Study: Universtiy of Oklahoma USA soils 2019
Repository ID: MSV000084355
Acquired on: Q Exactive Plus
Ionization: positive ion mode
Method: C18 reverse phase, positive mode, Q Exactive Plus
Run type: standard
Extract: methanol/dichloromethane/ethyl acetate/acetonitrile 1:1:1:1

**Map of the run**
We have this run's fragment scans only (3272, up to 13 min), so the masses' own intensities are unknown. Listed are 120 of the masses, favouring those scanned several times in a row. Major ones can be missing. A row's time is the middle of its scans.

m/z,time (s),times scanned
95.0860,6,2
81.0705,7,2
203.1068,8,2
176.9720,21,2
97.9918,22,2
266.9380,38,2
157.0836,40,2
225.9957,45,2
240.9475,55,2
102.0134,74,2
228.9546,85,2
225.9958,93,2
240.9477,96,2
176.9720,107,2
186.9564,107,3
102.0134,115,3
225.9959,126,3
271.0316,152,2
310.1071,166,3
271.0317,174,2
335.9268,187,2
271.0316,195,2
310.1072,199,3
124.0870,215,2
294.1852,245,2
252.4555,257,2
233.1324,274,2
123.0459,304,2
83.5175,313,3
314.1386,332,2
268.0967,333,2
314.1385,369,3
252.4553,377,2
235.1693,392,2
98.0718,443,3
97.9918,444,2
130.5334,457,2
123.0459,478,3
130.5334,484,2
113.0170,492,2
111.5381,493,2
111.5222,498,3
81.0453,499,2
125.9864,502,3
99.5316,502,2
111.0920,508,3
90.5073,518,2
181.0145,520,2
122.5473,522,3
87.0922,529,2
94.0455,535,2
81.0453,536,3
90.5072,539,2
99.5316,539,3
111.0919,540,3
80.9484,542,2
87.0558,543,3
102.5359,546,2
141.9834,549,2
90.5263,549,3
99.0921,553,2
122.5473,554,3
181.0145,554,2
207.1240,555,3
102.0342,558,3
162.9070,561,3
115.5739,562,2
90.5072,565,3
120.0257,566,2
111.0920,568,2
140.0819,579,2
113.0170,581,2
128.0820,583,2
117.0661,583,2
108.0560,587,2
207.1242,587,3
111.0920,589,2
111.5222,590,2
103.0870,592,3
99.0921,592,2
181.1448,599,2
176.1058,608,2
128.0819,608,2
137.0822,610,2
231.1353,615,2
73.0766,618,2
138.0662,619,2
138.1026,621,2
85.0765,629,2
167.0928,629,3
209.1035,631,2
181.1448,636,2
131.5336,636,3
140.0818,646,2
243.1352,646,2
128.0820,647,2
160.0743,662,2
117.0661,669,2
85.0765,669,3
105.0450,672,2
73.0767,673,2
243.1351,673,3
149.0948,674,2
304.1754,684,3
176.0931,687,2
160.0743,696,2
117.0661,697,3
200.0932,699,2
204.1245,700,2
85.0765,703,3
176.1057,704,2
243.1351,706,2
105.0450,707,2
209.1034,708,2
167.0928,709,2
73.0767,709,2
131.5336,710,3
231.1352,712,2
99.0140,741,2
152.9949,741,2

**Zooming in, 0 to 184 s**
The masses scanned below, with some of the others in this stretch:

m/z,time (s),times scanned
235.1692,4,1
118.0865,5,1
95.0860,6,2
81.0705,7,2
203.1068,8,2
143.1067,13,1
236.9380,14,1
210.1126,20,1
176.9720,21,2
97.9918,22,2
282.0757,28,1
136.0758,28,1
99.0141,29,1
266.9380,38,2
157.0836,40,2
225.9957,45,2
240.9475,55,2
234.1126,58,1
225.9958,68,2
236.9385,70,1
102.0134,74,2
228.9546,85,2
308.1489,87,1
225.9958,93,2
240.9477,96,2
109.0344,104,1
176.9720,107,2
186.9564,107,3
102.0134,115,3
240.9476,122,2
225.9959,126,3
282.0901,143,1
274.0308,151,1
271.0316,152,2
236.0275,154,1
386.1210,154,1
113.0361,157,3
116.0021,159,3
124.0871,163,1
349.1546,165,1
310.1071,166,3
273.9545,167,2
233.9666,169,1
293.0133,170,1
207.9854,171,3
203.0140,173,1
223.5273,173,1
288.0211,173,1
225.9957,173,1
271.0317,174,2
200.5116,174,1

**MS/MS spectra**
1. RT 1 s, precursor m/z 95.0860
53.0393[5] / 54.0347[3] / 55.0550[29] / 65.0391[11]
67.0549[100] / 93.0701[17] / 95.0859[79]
Composition C7H11+; not identified further.
Ranked candidates for C7H12O [M+H-H2O]+: 2E,4Z-Heptadien-1-ol, CCC=CC=CCO: 0.13 | none of these: 0.87
Assigned peaks: m/z 53.0393 C4H5+ | m/z 55.0550 C4H7+ | m/z 65.0391 C5H5+ | m/z 67.0549 C5H7+ | m/z 95.0859 C7H11+ precursor

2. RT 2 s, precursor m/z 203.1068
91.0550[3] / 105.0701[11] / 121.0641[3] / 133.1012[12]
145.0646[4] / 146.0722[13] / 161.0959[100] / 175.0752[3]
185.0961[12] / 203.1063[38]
Composition C13H15O2+; not identified further.
Assigned peaks: m/z 105.0701 C8H9+ | m/z 133.1012 C10H13+ | m/z 146.0722 C10H10O+• | m/z 161.0959 C11H13O+ | m/z 185.0961 C13H13O+ | m/z 203.1063 C13H15O2+ precursor

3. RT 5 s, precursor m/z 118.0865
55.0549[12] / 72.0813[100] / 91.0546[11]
Composition C5H12NO2+; not identified further.
Assigned peaks: m/z 55.0549 C4H7+ | m/z 72.0813 C4H10N+

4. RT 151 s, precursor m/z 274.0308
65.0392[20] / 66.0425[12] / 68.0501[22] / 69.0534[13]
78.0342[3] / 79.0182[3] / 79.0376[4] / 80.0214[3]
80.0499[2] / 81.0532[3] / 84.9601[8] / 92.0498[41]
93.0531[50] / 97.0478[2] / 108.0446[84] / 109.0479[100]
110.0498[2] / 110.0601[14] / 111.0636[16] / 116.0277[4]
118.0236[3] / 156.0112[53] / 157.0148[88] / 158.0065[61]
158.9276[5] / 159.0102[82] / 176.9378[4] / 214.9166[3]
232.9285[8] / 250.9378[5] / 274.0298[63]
Low-mass fragments fit 108.0446 C6H6NO+, 92.0498 C6H6N+, 68.0501 C4H6N+, 65.0392 C5H5+.

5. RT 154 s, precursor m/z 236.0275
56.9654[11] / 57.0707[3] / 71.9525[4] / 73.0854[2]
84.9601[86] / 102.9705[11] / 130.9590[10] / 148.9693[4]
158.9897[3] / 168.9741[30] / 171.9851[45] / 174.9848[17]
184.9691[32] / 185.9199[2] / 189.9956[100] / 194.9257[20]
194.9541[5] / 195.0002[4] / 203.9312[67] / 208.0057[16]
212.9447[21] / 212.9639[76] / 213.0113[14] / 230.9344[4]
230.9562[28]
Reads as inorganic or metal-containing ion.

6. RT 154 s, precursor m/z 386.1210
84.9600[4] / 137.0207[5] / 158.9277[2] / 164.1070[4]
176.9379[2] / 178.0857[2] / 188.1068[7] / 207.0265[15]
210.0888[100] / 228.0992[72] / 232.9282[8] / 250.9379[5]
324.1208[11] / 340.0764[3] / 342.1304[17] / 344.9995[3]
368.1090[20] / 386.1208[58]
Tentative composition C18H21NNaO7+.
Assigned peaks: m/z 137.0207 C5H6NaO3+ | m/z 164.1070 C10H14NO+ | m/z 188.1068 C12H14NO+ | m/z 207.0265 C8H8NaO5+ | m/z 210.0888 C12H13NNaO+ | m/z 228.0992 C12H15NNaO2+ | m/z 324.1208 C17H19NNaO4+ | m/z 342.1304 C17H21NNaO5+ | m/z 386.1208 C18H21NNaO7+ precursor

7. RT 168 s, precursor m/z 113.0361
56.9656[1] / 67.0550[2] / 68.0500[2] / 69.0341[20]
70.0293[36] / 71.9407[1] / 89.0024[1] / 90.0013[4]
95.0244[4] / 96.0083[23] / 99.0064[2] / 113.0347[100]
Tentatively Uracil, O=c1cc[nH]c(=O)[nH]1 (C4H4N2O2, [M+H]+).
Ranked candidates for C4H4N2O2 [M+H]+: Uracil, O=c1cc[nH]c(=O)[nH]1: 0.52 | none of these: 0.48
Assigned peaks: m/z 70.0293 C3H4NO+ | m/z 95.0244 C4H3N2O+ | m/z 96.0083 C4H2NO2+ | m/z 113.0347 C4H5N2O2+ precursor

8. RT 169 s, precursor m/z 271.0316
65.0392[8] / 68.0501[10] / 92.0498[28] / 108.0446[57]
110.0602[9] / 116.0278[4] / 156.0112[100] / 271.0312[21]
Level 2: sulfamethizole | C9H10N4O2S2 | [M+H]+ | Cc1nnc(NS(=O)(=O)c2ccc(N)cc2)s1. Class: Benzenoids > Benzene and substituted derivatives.
Assigned peaks: m/z 65.0392 C5H5+ | m/z 68.0501 C4H6N+ | m/z 92.0498 C6H6N+ (*c1ccc(N)cc1) | m/z 108.0446 C6H6NO+ | m/z 110.0602 C6H8NO+ | m/z 116.0278 C3H6N3S+ | m/z 156.0112 C6H6NO2S+ (*S(=O)(=O)c1ccc(N)cc1) | m/z 271.0312 C9H11N4O2S2+ precursor

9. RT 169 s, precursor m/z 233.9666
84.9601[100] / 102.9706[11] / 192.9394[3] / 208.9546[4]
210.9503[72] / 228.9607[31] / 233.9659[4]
Reads as inorganic or metal-containing ion.

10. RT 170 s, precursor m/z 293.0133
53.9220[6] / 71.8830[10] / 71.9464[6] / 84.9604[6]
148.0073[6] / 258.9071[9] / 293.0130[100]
Comes out with scan 8, and the two masses fit one molecule, C9H10N4O2S2, as [M+H]+ there and [M+Na]+ here. That would make the ion C9H10N4NaO2S2+.

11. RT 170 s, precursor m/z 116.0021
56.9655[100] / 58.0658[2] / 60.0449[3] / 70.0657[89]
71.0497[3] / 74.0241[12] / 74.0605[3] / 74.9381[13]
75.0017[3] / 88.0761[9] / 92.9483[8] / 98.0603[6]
No annotation.

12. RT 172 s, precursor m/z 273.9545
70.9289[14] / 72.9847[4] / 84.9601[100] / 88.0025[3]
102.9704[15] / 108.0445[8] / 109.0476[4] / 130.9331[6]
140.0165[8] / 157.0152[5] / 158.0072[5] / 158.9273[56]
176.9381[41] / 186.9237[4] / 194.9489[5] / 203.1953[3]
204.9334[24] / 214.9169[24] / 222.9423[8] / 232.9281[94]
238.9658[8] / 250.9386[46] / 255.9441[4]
Reads as inorganic or metal-containing ion.

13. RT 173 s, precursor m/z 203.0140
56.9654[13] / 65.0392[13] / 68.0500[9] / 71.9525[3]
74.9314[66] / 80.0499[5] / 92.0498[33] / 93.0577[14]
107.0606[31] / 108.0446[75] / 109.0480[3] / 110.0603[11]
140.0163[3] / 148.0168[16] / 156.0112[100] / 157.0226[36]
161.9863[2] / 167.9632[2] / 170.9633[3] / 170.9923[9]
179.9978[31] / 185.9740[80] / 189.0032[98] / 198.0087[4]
Low-mass fragments fit 108.0446 C6H6NO+, 107.0606 C6H7N2+, 68.0500 C4H6N+, 65.0392 C5H5+.

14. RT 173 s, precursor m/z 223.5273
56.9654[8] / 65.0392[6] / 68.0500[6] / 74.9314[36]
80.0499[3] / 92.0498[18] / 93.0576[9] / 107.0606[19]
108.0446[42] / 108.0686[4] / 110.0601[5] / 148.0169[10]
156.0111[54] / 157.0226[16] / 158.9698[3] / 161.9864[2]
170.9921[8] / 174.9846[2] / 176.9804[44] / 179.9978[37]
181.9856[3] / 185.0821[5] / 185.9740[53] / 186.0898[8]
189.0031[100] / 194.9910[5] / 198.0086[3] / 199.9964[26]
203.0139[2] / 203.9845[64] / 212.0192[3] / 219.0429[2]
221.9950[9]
No confident match or formula.

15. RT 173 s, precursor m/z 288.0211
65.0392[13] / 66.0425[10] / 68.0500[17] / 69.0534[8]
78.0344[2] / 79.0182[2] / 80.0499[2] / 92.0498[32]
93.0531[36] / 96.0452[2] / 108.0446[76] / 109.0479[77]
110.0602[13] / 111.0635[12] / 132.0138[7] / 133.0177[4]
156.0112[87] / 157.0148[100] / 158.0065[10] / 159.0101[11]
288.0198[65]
Tentative composition C10H11ClN3O3S+. A better scan would help confirm this.
Assigned peaks: m/z 65.0392 C5H5+ | m/z 68.0500 C4H6N+ | m/z 92.0498 C6H6N+ | m/z 108.0446 C6H6NO+ | m/z 110.0602 C6H8NO+ | m/z 156.0112 C6H6NO2S+ | m/z 159.0101 C4H5N3O2S+• | m/z 288.0198 C10H11ClN3O3S+ precursor

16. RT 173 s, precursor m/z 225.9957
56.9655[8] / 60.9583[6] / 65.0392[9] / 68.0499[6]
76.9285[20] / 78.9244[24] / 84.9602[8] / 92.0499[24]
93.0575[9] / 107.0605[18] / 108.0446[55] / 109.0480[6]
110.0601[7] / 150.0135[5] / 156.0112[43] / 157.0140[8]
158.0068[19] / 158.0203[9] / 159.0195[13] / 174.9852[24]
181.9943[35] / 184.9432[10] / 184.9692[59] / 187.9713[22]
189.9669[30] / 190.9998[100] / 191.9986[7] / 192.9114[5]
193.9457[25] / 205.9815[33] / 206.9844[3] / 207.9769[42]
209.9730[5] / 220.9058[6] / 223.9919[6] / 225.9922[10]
Reads as inorganic or metal-containing ion. A better scan would help confirm this.

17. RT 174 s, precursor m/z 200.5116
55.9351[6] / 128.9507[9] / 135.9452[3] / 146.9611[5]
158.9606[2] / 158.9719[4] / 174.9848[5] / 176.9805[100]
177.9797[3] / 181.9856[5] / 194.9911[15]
Reads as inorganic or metal-containing ion.

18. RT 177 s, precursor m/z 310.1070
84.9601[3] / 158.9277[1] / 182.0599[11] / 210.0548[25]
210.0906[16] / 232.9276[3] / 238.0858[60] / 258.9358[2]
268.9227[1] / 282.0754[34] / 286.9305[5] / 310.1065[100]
Tentative composition C18H16NO4+.
Assigned peaks: m/z 182.0599 C12H8NO+ | m/z 210.0548 C13H8NO2+ | m/z 238.0858 C15H12NO2+ | m/z 282.0754 C16H12NO4+ | m/z 310.1065 C18H16NO4+ precursor

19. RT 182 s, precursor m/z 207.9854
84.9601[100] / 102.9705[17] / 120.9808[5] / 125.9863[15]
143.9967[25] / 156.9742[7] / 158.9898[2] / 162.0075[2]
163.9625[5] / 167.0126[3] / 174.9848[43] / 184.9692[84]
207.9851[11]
Reads as inorganic or metal-containing ion.

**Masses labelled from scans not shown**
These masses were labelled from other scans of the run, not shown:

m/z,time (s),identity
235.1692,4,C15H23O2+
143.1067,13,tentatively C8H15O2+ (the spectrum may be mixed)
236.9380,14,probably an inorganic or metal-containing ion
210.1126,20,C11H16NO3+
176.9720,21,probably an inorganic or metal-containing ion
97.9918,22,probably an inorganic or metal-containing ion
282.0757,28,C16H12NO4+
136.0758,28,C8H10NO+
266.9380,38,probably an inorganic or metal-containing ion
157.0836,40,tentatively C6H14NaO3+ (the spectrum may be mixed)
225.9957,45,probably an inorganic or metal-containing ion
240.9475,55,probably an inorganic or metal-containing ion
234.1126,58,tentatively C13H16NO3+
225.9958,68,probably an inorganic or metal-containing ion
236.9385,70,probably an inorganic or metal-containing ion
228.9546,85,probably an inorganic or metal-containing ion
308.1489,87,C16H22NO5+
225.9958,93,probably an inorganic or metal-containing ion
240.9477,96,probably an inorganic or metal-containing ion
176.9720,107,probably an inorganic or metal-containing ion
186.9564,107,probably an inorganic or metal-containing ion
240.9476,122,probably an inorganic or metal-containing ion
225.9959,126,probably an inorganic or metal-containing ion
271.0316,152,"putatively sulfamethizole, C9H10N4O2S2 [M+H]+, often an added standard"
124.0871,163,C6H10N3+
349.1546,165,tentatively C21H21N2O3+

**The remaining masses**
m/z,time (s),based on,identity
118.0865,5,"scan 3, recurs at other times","C5H12NO2+ (perhaps background, or a peak's tail)"
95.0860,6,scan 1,C7H11+
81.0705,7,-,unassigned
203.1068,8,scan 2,C13H15O2+
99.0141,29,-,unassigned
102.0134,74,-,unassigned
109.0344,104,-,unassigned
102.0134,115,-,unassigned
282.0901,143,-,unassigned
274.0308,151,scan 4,unassigned
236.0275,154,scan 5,probably an inorganic or metal-containing ion
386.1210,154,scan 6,tentatively C18H21NNaO7+
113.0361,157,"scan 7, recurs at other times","tentatively Uracil, C4H4N2O2 [M+H]+ (perhaps background, or a peak's tail)"
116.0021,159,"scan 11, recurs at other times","unassigned (perhaps background, or a peak's tail)"
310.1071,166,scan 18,tentatively C18H16NO4+
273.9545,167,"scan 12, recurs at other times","probably an inorganic or metal-containing ion (perhaps background, or a peak's tail)"
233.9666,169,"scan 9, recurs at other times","probably an inorganic or metal-containing ion (perhaps background, or a peak's tail)"
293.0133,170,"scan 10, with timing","probably [M+Na]+ of the molecule that gives 271.0317 (putatively sulfamethizole), often an added standard"
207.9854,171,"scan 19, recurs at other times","probably an inorganic or metal-containing ion (perhaps background, or a peak's tail)"
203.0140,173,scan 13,unassigned
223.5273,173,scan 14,unassigned
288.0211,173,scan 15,tentatively C10H11ClN3O3S+
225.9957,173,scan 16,probably an inorganic or metal-containing ion
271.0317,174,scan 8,"putatively sulfamethizole, C9H10N4O2S2 [M+H]+, often an added standard"
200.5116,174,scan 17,probably an inorganic or metal-containing ion

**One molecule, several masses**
- At 174 s, 2 masses probably come from one molecule, putatively sulfamethizole (C9H10N4O2S2), often an added standard: 271.0317 [M+H]+ and 293.0133 [M+Na]+.